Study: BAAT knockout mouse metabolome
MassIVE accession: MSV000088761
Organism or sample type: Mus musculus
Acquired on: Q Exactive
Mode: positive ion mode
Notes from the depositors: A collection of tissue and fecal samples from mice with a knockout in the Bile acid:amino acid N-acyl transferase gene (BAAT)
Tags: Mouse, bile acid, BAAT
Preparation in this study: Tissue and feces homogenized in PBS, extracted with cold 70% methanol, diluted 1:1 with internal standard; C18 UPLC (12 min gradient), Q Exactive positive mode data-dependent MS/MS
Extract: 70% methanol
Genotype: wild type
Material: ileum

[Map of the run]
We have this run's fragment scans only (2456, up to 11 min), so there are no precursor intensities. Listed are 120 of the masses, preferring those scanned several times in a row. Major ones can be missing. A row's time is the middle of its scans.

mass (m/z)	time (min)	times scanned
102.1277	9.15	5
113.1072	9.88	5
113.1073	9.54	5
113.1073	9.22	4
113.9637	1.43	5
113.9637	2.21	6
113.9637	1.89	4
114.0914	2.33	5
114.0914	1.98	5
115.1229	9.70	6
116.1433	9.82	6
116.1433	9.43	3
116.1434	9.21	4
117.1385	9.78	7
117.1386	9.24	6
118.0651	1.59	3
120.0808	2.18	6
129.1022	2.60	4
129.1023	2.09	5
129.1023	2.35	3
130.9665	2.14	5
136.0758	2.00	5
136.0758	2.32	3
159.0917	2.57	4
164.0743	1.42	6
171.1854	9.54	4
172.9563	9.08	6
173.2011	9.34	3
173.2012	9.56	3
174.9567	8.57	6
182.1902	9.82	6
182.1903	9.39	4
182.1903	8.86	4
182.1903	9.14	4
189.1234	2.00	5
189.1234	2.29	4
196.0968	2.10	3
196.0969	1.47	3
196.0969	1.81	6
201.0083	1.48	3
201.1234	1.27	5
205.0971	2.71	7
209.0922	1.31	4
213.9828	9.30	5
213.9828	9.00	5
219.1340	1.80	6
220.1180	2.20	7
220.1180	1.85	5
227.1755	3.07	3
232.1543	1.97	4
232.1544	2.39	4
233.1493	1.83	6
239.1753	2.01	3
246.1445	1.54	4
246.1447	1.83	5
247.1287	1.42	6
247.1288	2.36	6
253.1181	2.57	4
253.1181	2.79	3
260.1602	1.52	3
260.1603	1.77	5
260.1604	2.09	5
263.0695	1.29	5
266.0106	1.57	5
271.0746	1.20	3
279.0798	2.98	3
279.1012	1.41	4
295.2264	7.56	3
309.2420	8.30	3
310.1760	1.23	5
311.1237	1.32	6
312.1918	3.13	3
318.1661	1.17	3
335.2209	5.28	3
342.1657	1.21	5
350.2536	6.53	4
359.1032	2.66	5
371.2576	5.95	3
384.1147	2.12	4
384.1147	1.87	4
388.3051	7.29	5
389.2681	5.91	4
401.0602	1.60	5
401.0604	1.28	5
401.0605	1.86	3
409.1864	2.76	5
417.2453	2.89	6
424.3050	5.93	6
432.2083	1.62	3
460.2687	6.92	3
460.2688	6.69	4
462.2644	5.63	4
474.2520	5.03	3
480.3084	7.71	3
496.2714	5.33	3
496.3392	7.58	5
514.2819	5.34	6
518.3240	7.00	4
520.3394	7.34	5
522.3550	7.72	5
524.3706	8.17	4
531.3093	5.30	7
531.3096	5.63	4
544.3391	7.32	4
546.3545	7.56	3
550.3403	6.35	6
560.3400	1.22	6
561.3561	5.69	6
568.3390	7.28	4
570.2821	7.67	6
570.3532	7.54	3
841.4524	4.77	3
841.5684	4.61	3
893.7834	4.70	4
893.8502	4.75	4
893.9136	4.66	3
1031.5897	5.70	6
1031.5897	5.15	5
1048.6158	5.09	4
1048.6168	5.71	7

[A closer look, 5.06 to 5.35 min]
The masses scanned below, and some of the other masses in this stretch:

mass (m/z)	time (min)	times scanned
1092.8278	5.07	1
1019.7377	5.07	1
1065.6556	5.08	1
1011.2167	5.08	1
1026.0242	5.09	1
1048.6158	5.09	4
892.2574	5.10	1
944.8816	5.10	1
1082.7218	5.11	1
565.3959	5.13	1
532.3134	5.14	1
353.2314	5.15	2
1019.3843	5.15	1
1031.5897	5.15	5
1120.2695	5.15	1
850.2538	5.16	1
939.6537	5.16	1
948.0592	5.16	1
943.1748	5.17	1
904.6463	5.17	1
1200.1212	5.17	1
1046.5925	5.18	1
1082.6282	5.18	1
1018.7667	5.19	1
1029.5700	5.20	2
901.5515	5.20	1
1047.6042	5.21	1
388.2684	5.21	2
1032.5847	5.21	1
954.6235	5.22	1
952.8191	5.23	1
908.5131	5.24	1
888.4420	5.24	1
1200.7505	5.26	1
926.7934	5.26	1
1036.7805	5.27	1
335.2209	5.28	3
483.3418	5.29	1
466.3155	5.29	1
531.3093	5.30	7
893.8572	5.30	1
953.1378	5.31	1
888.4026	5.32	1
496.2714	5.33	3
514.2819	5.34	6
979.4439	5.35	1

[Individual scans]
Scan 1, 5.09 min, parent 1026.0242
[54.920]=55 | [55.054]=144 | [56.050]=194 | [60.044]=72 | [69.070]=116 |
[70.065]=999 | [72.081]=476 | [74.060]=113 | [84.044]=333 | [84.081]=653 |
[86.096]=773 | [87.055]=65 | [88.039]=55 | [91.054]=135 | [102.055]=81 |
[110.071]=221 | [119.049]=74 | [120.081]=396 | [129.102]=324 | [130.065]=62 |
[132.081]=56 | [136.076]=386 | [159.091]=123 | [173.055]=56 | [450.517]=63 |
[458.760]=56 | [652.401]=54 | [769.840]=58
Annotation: Small ions: 120.081 C8H10N+, 86.096 C5H12N+, 84.081 C5H10N+, 72.081 C4H10N+, 70.065 C4H8N+. Commonly read as 120.081 (phenylalanine immonium), 86.096 (leucine or isoleucine immonium), 84.081 (lysine or pipecolate immonium), though other structures fit.

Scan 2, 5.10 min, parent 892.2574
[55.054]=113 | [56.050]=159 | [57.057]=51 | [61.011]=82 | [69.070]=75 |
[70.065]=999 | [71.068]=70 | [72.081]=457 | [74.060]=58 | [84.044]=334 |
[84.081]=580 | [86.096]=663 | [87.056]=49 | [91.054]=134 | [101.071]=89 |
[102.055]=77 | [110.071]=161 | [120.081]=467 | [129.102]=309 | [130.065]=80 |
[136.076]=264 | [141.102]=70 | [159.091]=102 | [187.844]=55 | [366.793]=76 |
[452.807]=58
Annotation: Small ions: 120.081 C8H10N+, 86.096 C5H12N+, 84.081 C5H10N+, 72.081 C4H10N+, 70.065 C4H8N+. Commonly read as 120.081 (phenylalanine immonium), 86.096 (leucine or isoleucine immonium), 84.081 (lysine or pipecolate immonium), though other structures fit.

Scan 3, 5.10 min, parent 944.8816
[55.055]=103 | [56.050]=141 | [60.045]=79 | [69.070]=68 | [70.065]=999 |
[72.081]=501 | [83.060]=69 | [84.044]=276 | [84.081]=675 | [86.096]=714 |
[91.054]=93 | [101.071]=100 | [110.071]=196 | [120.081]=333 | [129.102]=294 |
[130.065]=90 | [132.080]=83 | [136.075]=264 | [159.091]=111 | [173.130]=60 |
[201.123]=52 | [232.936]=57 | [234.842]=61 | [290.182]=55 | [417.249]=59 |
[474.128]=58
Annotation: Small ions: 120.081 C8H10N+, 86.096 C5H12N+, 84.081 C5H10N+, 72.081 C4H10N+, 70.065 C4H8N+. Commonly read as 120.081 (phenylalanine immonium), 86.096 (leucine or isoleucine immonium), 84.081 (lysine or pipecolate immonium), though other structures fit.

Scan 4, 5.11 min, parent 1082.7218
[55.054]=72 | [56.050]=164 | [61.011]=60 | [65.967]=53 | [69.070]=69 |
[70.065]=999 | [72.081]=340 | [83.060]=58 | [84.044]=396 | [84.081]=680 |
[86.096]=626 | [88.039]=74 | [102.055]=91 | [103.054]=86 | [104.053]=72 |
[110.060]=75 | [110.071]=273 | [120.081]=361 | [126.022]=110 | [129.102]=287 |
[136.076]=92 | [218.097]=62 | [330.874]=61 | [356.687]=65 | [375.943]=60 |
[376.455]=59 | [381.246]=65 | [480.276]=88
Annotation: Ion formula probably C57H96N9O11+.

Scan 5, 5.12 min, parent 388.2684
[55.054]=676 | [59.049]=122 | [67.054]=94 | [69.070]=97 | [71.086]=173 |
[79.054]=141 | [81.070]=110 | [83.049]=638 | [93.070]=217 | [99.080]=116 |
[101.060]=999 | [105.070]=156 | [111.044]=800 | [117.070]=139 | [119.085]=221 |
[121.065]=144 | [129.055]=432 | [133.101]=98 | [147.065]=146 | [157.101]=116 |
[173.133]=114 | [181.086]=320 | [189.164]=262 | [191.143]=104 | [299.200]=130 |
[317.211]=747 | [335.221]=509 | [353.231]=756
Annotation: Losses from the precursor: H2O + NH3 to 353.231. Tentatively 6-keto-PGF1a, CCCCCC(O)C=CC1C(O)CC(O)C1CC(=O)CCCCC(=O)O (C20H34O6, [M+NH4]+). Likely class: Fatty Acyls.
Candidates for C20H34O6 [M+NH4]+, with the chance of each:
6-keto-PGF1a, CCCCCC(O)C=CC1C(O)CC(O)C1CC(=O)CCCCC(=O)O (61%)
CCCCCC(O)C=CC1C(O)CC2OC(C(O)CCCC(=O)O)CC21 (5%)
CCCCCC=CCC(O)C=CC(O)C1CC(O)C(CCCC(=O)O)O1 (4%)
not listed (30%)

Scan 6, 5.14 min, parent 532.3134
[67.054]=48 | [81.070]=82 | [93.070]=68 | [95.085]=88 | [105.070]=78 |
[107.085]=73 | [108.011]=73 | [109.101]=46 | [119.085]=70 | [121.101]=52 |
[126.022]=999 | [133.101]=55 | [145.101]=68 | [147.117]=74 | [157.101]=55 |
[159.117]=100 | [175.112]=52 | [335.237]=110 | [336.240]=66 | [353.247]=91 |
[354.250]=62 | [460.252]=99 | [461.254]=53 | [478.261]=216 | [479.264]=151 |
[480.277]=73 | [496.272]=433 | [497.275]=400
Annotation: Losses from the precursor: H2O + NH3 to 497.275. Ion C26H47N2O7S+, likely [M+NH4]+ of C26H43NO7S; structure open. Likely class: Steroids and steroid derivatives. What was isolated is the M+1 isotope of that ion.

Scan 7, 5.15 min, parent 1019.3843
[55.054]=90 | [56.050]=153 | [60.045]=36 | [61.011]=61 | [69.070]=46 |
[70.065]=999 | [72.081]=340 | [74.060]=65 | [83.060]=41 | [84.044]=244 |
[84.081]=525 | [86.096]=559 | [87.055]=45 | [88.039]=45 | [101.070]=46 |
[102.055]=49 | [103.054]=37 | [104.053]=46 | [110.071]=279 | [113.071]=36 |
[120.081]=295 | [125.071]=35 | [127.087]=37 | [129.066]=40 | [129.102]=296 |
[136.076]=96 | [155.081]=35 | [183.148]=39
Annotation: Small ions: 129.102 C6H13N2O+, 86.096 C5H12N+, 84.081 C5H10N+, 72.081 C4H10N+, 70.065 C4H8N+. Commonly read as 86.096 (leucine or isoleucine immonium), 84.081 (lysine or pipecolate immonium), 70.065 (proline immonium), though other structures fit.

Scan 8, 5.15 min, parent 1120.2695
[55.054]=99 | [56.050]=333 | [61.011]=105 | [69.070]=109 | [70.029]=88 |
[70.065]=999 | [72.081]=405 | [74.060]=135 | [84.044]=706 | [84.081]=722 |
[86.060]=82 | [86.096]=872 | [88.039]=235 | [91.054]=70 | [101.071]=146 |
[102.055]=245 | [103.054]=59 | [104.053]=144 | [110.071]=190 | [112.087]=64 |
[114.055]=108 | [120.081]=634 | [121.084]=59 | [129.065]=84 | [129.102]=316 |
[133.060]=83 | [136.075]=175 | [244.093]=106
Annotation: Small ions: 120.081 C8H10N+, 86.096 C5H12N+, 84.081 C5H10N+, 84.044 C4H6NO+, 70.065 C4H8N+. Commonly read as 120.081 (phenylalanine immonium), 86.096 (leucine or isoleucine immonium), 84.081 (lysine or pipecolate immonium), though other structures fit.

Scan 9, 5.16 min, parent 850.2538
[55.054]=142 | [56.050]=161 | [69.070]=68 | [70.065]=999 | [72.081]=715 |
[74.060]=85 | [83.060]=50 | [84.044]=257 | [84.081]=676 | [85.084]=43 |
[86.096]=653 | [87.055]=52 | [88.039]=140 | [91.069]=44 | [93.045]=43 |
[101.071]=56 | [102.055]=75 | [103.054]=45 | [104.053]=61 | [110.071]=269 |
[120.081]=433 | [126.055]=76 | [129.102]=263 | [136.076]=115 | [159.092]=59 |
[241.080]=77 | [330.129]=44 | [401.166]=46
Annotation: Ion formula probably C42H44NO18+. Another ion of the same compound would help confirm this.

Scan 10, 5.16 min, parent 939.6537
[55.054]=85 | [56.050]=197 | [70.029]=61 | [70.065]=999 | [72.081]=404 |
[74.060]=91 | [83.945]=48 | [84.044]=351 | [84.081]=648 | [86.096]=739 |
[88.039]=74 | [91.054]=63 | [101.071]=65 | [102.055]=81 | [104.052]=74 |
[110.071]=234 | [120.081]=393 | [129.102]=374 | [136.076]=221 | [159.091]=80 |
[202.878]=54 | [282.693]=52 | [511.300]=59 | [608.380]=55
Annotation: Small ions: 120.081 C8H10N+, 86.096 C5H12N+, 84.081 C5H10N+, 72.081 C4H10N+, 70.065 C4H8N+. Commonly read as 120.081 (phenylalanine immonium), 86.096 (leucine or isoleucine immonium), 84.081 (lysine or pipecolate immonium), though other structures fit.

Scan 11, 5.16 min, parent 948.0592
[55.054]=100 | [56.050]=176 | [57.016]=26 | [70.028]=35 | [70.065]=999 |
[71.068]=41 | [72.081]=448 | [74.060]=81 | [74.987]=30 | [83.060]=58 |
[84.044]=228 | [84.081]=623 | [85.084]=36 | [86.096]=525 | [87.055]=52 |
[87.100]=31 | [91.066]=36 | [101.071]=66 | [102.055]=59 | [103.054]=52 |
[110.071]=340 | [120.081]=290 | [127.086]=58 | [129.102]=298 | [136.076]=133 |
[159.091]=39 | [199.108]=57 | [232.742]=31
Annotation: Small ions: 110.071 C5H8N3+, 86.096 C5H12N+, 84.081 C5H10N+, 72.081 C4H10N+, 70.065 C4H8N+. Commonly read as 110.071 (histidine immonium), 86.096 (leucine or isoleucine immonium), 84.081 (lysine or pipecolate immonium), though other structures fit.

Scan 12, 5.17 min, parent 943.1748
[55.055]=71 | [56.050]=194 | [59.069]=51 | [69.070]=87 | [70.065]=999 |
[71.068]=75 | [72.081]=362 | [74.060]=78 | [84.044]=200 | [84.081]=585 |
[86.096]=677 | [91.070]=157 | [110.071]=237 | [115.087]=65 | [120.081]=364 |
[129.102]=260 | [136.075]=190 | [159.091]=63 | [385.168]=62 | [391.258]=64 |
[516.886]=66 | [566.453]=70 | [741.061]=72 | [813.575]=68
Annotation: Small ions: 120.081 C8H10N+, 86.096 C5H12N+, 84.081 C5H10N+, 72.081 C4H10N+, 70.065 C4H8N+. Commonly read as 120.081 (phenylalanine immonium), 86.096 (leucine or isoleucine immonium), 84.081 (lysine or pipecolate immonium), though other structures fit.

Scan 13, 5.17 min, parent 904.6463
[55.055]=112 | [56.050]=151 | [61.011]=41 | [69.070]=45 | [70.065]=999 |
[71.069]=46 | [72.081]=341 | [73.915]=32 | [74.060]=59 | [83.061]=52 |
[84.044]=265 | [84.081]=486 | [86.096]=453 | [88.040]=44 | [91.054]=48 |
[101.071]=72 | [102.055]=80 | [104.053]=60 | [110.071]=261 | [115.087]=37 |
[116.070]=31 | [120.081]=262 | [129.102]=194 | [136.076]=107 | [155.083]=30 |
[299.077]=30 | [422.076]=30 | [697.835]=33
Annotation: Small ions: 86.096 C5H12N+, 84.081 C5H10N+, 84.044 C4H6NO+, 72.081 C4H10N+, 70.065 C4H8N+. Commonly read as 86.096 (leucine or isoleucine immonium), 84.081 (lysine or pipecolate immonium), 84.044 (glutamate or glutamine fragment), though other structures fit.

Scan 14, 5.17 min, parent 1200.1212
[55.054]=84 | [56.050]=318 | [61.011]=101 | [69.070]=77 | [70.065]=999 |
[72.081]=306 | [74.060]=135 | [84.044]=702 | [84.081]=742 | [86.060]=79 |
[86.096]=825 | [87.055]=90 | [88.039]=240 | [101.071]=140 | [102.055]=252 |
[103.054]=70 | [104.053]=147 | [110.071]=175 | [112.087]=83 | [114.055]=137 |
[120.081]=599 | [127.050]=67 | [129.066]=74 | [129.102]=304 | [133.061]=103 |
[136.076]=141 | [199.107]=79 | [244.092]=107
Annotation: Small ions: 120.081 C8H10N+, 86.096 C5H12N+, 84.081 C5H10N+, 84.044 C4H6NO+, 70.065 C4H8N+. Commonly read as 120.081 (phenylalanine immonium), 86.096 (leucine or isoleucine immonium), 84.081 (lysine or pipecolate immonium), though other structures fit.

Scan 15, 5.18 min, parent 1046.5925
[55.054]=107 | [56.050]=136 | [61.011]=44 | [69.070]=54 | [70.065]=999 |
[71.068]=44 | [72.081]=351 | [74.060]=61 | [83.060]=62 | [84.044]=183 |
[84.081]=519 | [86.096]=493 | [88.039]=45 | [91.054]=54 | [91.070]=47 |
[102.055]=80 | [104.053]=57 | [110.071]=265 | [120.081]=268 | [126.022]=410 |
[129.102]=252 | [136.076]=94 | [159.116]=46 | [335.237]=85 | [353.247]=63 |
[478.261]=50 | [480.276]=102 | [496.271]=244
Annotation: Ion formula probably C54H80N9O12+. Another ion of the same compound would help confirm this.

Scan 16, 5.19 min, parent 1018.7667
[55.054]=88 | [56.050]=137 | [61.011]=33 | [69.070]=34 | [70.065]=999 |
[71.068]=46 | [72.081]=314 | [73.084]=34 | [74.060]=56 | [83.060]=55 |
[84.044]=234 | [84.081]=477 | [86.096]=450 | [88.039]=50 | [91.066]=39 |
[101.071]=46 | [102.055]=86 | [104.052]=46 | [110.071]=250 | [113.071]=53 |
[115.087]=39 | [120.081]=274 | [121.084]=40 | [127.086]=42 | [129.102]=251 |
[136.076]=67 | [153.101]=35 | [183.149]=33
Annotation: Small ions: 120.081 C8H10N+, 86.096 C5H12N+, 84.081 C5H10N+, 72.081 C4H10N+, 70.065 C4H8N+. Commonly read as 120.081 (phenylalanine immonium), 86.096 (leucine or isoleucine immonium), 84.081 (lysine or pipecolate immonium), though other structures fit.

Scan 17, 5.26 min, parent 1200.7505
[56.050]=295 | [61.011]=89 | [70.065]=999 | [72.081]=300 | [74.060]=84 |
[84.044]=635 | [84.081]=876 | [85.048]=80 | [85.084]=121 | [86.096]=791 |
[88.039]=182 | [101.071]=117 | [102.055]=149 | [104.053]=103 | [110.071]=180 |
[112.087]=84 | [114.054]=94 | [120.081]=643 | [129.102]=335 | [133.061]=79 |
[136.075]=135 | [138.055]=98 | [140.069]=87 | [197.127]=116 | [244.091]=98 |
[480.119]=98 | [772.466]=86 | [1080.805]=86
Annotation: Small ions: 120.081 C8H10N+, 86.096 C5H12N+, 84.081 C5H10N+, 84.044 C4H6NO+, 70.065 C4H8N+. Commonly read as 120.081 (phenylalanine immonium), 86.096 (leucine or isoleucine immonium), 84.081 (lysine or pipecolate immonium), though other structures fit.

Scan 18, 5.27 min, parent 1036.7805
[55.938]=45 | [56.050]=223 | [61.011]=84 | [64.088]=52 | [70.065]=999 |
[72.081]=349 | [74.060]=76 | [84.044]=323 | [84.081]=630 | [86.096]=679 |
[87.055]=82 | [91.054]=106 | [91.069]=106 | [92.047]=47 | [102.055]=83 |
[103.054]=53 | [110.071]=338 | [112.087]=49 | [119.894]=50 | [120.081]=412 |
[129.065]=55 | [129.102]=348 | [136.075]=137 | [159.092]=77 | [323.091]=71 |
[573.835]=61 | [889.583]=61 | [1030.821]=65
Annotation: Small ions: 120.081 C8H10N+, 86.096 C5H12N+, 84.081 C5H10N+, 72.081 C4H10N+, 70.065 C4H8N+. Commonly read as 120.081 (phenylalanine immonium), 86.096 (leucine or isoleucine immonium), 84.081 (lysine or pipecolate immonium), though other structures fit.

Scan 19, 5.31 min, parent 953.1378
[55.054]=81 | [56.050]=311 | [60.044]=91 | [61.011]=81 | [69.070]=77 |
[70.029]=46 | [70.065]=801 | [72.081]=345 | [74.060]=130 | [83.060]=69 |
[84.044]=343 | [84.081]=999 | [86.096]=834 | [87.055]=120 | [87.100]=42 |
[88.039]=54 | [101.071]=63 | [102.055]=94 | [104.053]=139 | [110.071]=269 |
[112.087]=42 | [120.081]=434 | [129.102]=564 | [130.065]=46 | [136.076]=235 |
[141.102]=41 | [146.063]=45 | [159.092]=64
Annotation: Small ions: 129.102 C6H13N2O+, 120.081 C8H10N+, 86.096 C5H12N+, 84.081 C5H10N+, 70.065 C4H8N+. Commonly read as 120.081 (phenylalanine immonium), 86.096 (leucine or isoleucine immonium), 84.081 (lysine or pipecolate immonium), though other structures fit.

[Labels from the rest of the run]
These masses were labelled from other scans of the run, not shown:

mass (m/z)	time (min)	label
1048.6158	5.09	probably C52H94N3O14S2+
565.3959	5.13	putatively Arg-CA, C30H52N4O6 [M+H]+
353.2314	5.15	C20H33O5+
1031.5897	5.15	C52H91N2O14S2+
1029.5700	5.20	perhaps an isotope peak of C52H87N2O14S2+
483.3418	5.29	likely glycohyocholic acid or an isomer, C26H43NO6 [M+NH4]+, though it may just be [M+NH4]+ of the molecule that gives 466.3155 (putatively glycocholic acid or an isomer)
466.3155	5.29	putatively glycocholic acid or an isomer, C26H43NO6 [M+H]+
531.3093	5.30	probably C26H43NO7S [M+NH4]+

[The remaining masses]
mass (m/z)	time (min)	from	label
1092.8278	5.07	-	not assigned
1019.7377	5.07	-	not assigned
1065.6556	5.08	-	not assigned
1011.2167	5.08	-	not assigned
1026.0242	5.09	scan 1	not assigned
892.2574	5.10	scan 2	not assigned
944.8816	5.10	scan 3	not assigned
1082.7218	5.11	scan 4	tentatively C57H96N9O11+
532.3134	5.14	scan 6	perhaps an isotope peak of C26H47N2O7S+
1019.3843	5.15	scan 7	not assigned
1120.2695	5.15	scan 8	not assigned
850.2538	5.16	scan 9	tentatively C42H44NO18+
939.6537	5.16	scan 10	not assigned
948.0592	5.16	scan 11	not assigned
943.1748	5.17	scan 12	not assigned
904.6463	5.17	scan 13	not assigned
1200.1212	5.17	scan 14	not assigned
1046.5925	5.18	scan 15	tentatively C54H80N9O12+
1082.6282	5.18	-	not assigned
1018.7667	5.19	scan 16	not assigned
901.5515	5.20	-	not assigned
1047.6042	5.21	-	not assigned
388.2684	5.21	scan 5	tentatively 6-keto-PGF1a, C20H34O6 [M+NH4]+
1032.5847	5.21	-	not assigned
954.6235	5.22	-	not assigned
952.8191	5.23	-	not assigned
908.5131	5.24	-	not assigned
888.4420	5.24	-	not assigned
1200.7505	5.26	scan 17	not assigned
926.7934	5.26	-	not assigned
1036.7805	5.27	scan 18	not assigned
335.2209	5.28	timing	probably [M+H-2H2O]+ of the molecule that gives 388.2684 (tentatively 6-keto-PGF1a)
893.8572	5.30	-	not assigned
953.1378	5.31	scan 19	not assigned
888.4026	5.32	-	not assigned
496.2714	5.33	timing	probably [M+H-H2O]+ of the molecule that gives 531.3093 (C26H43NO7S)
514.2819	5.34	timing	probably [M+H]+ of the molecule that gives 531.3093 (C26H43NO7S)
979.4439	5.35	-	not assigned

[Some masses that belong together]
- At 5.21 min, 2 masses probably come from one molecule, tentatively 6-keto-PGF1a (C20H34O6): 388.2684 [M+NH4]+ and 335.2209 [M+H-2H2O]+.
- At 5.30 min, 3 masses probably come from one molecule, C26H43NO7S: 531.3093 [M+NH4]+, 514.2819 [M+H]+ and 496.2714 [M+H-H2O]+.